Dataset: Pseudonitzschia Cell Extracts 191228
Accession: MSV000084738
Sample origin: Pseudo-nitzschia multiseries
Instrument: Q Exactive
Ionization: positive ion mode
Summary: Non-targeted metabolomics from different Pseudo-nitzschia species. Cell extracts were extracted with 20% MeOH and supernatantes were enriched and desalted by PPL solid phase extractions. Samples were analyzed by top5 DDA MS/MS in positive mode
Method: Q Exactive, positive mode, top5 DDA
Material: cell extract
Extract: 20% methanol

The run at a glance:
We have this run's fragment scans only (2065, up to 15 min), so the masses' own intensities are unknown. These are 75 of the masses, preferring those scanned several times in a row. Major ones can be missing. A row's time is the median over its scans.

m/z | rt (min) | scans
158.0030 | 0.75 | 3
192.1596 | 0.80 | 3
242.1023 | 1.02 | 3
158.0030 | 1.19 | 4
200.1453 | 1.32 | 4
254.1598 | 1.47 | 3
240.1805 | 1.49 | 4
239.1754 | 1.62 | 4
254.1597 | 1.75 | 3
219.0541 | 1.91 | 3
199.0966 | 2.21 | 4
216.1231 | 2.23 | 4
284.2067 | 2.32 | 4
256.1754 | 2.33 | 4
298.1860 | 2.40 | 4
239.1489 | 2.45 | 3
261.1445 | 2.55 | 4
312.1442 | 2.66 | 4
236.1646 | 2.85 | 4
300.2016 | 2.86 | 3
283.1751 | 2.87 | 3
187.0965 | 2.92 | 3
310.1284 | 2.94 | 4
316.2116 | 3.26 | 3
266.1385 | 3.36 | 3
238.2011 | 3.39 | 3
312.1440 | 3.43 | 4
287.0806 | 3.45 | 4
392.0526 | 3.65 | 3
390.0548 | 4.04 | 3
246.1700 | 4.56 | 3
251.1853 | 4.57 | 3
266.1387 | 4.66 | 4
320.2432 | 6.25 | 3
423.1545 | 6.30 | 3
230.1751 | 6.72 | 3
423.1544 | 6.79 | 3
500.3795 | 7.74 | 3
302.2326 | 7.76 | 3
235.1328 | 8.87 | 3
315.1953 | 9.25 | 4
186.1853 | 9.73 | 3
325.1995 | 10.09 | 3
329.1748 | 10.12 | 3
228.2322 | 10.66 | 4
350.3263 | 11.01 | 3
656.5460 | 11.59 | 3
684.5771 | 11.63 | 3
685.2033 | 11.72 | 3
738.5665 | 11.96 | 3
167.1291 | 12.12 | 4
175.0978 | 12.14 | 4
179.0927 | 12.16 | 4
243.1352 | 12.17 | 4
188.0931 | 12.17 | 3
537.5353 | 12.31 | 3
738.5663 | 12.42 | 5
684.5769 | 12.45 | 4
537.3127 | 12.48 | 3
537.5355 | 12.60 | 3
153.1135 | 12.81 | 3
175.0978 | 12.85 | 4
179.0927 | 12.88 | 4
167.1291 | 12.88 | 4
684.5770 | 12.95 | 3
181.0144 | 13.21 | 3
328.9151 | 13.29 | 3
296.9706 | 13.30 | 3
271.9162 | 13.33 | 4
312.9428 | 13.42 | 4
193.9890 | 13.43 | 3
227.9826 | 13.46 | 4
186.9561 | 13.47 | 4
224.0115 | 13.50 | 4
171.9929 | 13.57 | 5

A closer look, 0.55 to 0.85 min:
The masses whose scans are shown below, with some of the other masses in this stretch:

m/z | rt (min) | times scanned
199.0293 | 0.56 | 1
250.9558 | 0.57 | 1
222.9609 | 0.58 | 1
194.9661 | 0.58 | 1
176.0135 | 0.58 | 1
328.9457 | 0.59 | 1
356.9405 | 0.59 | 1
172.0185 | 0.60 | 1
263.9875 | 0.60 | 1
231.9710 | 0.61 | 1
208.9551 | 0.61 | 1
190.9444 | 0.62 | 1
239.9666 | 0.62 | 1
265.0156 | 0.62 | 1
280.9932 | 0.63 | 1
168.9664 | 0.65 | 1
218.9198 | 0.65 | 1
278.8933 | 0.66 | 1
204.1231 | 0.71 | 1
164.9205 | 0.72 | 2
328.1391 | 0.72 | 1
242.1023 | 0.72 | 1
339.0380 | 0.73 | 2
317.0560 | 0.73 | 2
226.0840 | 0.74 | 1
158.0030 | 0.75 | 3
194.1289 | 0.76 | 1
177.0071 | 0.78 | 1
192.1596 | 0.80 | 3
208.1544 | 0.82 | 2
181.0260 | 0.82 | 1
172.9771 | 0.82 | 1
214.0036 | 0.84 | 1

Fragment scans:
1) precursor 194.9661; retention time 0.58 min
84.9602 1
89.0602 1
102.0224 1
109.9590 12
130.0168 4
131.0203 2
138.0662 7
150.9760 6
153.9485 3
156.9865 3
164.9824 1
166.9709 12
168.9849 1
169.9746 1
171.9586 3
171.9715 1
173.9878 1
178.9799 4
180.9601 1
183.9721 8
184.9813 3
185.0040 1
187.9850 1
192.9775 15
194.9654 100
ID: Reads as inorganic or metal-containing ion. Confidence 0.80.

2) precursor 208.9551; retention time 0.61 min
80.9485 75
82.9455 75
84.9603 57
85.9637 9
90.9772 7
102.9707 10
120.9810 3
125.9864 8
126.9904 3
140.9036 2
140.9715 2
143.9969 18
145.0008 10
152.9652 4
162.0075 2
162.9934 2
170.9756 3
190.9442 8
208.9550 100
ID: Reads as inorganic or metal-containing ion. Confidence 0.80.

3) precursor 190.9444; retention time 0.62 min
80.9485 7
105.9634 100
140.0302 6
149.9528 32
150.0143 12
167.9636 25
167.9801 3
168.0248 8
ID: Reads as inorganic or metal-containing ion. Confidence 0.80.

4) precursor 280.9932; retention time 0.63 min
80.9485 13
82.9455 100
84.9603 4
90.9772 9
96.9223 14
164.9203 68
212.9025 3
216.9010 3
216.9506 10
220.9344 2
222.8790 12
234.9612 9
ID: Reads as inorganic or metal-containing ion. Confidence 0.80.

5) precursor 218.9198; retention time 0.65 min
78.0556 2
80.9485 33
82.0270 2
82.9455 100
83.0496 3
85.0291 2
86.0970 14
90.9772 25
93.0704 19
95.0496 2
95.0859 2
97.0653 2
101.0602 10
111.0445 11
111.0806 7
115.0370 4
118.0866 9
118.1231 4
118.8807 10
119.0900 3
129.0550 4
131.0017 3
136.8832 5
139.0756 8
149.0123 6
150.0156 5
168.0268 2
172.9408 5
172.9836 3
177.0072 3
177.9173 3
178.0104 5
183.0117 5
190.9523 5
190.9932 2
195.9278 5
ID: No confident match or formula.

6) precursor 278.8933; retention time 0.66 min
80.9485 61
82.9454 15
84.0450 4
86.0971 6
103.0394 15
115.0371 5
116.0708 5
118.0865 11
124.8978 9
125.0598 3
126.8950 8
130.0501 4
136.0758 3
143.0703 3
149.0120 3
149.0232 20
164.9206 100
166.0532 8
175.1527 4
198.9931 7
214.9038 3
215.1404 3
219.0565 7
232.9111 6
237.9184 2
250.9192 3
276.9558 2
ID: Not annotated.

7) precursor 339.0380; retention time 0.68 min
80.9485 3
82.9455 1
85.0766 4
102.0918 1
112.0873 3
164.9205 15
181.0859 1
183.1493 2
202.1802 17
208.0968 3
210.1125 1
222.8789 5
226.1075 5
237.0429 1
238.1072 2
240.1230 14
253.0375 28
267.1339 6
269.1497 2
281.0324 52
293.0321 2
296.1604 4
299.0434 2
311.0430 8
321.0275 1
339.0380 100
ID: Neutral losses: CO to 311.0430, C3H2O3 to 253.0375. Low-mass fragments fit 112.0873 C5H10N3+, 85.0766 C4H9N2+.

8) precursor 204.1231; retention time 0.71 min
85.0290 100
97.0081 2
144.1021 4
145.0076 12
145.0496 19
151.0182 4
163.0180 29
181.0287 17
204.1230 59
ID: The ion is C9H18NO4+. Confidence 1.00.
Assigned peaks: 85.0290 C4H5O2+ loss of C5H13NO2; 145.0496 C6H9O4+ loss of C3H9N; 204.1230 C9H18NO4+ (precursor)

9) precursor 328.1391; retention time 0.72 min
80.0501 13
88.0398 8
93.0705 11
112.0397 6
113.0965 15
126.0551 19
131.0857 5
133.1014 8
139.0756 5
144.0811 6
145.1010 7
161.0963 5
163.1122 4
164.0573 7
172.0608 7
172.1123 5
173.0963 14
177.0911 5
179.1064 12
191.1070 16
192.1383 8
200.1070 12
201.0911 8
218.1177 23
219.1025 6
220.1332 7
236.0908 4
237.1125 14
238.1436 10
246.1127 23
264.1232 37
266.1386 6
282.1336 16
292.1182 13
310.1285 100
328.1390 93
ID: Ion C15H22NO7+, likely [M+H]+ of C15H21NO7; structure open. Confidence 0.97. Likely class: Carboxylic acids and derivatives.
Assigned peaks: 80.0501 C5H6N+; 88.0398 C3H6NO2+; 93.0705 C7H9+; 112.0397 C5H6NO2+; 113.0965 C7H13O+; 126.0551 C6H8NO2+; 131.0857 C10H11+ loss of C5H11NO7; 133.1014 C10H13+ loss of C5H9NO7; 139.0756 C8H11O2+ loss of C7H11NO5; 144.0811 C10H10N+ loss of C5H12O7; 145.1010 C11H13+ loss of C4H9NO7; 161.0963 C11H13O+ loss of C4H9NO6; 163.1122 C11H15O+ loss of C4H7NO6; 172.0608 C7H10NO4+ loss of C8H12O3; 172.1123 C12H14N+ loss of C3H8O7; 173.0963 C12H13O+ loss of C3H9NO6; 177.0911 C11H13O2+ loss of C4H9NO5; 179.1064 C11H15O2+ loss of C4H7NO5; 191.1070 C12H15O2+ loss of C3H7NO5; 192.1383 C12H18NO+ loss of C3H4O6; 200.1070 C13H14NO+; 201.0911 C13H13O2+; 218.1177 C13H16NO2+ loss of C2H6O5; 219.1025 C13H15O3+ loss of C2H7NO4; 220.1332 C13H18NO2+ loss of C2H4O5; 237.1125 C13H17O4+ loss of C2H5NO3; 238.1436 C13H20NO3+ loss of C2H2O4; 246.1127 C14H16NO3+; 264.1232 C14H18NO4+ loss of CH2O2 + H2O; 266.1386 C14H20NO4+ loss of CH2O3; 282.1336 C14H20NO5+ loss of CH2O2; 292.1182 C15H18NO5+ loss of 2 H2O; 310.1285 C15H20NO6+ loss of H2O; 328.1390 C15H22NO7+ (precursor)
Ranked candidates for C15H21NO7 [M+H]+: 12% CC(=CC1OC(=O)C(C)C1O)C1CNC(C(=O)O)C1CC(=O)O; 5% CC(=CCC(=O)C(C)C(=O)O)C1CNC(C(=O)O)C1CC(=O)O; 83% none of these

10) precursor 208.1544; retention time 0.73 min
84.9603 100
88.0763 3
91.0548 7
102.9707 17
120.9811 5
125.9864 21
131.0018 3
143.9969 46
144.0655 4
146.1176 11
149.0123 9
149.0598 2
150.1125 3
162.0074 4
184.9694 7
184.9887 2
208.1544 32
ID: Best ion formula, uncertain: C9H22NO4+. A better scan would help confirm this. Some main peaks are unassigned, so the spectrum may be mixed.

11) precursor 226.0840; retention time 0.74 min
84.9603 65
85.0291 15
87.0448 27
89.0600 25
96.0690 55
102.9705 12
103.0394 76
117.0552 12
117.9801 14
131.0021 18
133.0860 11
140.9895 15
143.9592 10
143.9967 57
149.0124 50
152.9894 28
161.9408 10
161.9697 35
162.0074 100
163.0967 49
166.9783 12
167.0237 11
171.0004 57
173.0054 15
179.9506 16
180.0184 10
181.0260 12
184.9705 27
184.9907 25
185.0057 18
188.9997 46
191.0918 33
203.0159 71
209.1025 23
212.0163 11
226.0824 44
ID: Neutral losses: C2H7N to 181.0260. Low-mass fragments fit 163.0967 C7H15O4+, 133.0860 C6H13O3+, 117.0552 C5H9O3+, 103.0394 C4H7O3+, 89.0600 C4H9O2+, 85.0291 C4H5O2+.

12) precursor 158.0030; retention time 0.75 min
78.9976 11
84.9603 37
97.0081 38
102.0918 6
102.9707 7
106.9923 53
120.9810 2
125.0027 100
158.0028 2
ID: Probably not a sample metabolite as such: calcium adduct ion, CaC6H4N3+. Confidence 0.67.

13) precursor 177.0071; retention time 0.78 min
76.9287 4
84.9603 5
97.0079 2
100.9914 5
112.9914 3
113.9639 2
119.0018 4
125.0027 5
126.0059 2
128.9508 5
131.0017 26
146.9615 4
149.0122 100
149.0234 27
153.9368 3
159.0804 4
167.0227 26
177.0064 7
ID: Reads as metal adduct ion. Confidence 0.97.

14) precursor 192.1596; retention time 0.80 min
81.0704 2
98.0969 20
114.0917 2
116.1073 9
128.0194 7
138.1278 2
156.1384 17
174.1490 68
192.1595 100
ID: [M+H]+, C9H21NO3, CC(O)CN(CC(C)O)CC(C)O, Triisopropanolamine [level 2].
Assigned peaks: 81.0704 C6H9+; 98.0969 C6H12N+; 114.0917 C6H12NO+; 116.1073 C6H14NO+ loss of C3H8O2; 138.1278 C9H16N+ loss of 3 H2O; 156.1384 C9H18NO+ loss of 2 H2O; 174.1490 C9H20NO2+ loss of H2O; 192.1595 C9H22NO3+ (precursor)

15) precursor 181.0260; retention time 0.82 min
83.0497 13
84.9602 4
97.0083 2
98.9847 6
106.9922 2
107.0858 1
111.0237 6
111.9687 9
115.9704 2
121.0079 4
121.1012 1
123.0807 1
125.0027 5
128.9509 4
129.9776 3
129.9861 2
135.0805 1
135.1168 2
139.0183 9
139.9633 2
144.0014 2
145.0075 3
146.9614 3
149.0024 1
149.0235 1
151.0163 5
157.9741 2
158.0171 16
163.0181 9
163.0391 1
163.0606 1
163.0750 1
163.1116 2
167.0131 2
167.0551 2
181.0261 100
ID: Best ion formula, uncertain: C5H10O5P+. This spectrum alone may not be enough to confirm it.

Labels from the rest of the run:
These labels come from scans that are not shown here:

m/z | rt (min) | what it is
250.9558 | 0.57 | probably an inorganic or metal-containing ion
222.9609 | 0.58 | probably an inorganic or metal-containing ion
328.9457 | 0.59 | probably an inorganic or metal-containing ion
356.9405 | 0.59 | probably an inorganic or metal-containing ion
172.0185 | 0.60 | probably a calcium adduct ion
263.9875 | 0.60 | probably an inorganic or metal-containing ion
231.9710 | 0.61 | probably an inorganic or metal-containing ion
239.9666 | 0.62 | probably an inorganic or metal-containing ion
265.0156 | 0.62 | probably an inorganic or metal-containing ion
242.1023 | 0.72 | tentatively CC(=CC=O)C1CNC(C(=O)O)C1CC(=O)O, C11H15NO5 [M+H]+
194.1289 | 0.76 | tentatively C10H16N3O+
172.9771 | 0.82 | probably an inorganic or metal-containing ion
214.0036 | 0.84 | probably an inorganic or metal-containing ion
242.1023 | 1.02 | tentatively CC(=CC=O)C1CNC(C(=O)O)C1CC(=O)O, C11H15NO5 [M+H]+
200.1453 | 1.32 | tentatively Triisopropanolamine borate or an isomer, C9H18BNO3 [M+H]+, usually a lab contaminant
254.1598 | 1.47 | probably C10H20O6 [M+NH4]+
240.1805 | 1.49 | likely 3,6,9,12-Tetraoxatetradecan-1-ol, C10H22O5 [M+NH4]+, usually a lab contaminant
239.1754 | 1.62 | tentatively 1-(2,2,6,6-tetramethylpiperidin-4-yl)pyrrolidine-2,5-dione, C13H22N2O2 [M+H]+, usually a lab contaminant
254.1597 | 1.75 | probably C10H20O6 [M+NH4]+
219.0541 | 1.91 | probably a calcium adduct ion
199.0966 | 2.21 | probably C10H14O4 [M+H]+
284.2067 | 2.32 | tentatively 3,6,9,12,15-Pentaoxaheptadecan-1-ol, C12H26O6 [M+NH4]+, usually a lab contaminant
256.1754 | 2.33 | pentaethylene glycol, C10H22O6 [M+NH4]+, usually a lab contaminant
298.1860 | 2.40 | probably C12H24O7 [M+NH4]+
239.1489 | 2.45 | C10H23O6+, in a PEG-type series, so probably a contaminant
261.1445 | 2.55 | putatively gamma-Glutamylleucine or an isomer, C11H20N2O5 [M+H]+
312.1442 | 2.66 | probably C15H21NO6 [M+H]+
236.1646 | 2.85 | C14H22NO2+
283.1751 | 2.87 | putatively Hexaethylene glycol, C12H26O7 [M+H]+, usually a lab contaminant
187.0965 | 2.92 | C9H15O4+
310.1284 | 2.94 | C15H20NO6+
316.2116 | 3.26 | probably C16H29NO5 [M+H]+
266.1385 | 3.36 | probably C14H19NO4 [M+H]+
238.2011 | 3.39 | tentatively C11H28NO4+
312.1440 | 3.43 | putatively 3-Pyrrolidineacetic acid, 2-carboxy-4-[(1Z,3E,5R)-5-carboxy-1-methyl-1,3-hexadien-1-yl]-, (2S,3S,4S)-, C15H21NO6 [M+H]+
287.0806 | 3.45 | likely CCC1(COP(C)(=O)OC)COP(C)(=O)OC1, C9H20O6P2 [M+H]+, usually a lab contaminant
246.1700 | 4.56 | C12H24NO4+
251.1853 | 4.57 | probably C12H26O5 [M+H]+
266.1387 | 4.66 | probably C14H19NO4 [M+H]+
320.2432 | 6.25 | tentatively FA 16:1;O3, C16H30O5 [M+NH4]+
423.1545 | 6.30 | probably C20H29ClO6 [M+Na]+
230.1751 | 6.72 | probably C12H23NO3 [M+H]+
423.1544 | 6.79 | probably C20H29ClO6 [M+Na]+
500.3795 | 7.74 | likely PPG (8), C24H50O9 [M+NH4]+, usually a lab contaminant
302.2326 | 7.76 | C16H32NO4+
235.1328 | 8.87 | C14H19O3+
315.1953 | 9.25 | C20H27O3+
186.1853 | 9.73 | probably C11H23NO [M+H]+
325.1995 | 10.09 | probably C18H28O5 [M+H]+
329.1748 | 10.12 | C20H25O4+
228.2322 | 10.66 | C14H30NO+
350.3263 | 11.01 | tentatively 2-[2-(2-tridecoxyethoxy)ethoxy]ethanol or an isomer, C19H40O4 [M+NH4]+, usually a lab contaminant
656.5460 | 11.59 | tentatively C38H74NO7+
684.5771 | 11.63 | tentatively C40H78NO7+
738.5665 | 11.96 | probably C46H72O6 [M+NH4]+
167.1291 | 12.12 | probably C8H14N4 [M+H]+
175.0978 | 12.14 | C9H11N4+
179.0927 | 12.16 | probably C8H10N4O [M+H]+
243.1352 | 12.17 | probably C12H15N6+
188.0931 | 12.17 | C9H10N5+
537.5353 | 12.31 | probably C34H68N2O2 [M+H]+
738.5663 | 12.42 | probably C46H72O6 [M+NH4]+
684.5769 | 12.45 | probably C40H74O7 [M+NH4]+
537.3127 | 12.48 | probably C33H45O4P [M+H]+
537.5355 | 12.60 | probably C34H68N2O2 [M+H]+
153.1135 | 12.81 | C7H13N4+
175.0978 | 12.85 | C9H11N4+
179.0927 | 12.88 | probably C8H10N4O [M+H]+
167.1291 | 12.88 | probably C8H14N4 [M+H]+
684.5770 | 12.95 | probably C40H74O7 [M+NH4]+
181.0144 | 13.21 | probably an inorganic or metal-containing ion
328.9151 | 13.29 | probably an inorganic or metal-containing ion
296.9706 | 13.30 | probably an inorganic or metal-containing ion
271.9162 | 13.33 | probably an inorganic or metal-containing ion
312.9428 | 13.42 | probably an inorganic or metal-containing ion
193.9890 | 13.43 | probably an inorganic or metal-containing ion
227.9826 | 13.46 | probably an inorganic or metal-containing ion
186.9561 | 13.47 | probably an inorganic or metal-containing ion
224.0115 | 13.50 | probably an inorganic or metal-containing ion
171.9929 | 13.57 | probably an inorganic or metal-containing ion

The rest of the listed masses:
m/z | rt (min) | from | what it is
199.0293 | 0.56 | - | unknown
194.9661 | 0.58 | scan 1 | probably an inorganic or metal-containing ion
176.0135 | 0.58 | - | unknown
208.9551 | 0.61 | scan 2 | probably an inorganic or metal-containing ion
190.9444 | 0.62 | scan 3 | probably an inorganic or metal-containing ion
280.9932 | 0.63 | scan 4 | probably an inorganic or metal-containing ion
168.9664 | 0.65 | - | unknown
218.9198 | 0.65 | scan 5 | unknown
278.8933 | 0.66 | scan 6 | unknown
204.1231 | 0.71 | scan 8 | C9H18NO4+
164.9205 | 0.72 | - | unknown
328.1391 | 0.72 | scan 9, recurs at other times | probably C15H21NO7 [M+H]+ (perhaps background, or a peak's tail)
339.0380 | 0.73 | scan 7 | unknown
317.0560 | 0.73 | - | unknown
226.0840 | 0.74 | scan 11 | unknown
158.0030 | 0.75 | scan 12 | probably a calcium adduct ion
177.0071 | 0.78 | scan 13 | probably a metal adduct ion
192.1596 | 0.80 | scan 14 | putatively Triisopropanolamine, C9H21NO3 [M+H]+, usually a lab contaminant
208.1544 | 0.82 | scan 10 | tentatively C9H22NO4+ (the spectrum may be mixed)
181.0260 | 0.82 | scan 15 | tentatively C5H10O5P+
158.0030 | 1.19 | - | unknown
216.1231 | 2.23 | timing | probably [M+NH4]+ of the molecule that gives 199.0966 (C10H14O4)
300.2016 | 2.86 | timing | probably [M+NH4]+ of the molecule that gives 283.1751 (putatively Hexaethylene glycol), usually a lab contaminant
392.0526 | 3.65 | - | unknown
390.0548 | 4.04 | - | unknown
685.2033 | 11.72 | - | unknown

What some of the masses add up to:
- At 2.21 min, 2 masses probably come from one molecule, C10H14O4: 199.0966 [M+H]+ and 216.1231 [M+NH4]+.
- At 2.87 min, 2 masses probably come from one molecule, putatively Hexaethylene glycol (C12H26O7), usually a lab contaminant: 283.1751 [M+H]+ and 300.2016 [M+NH4]+.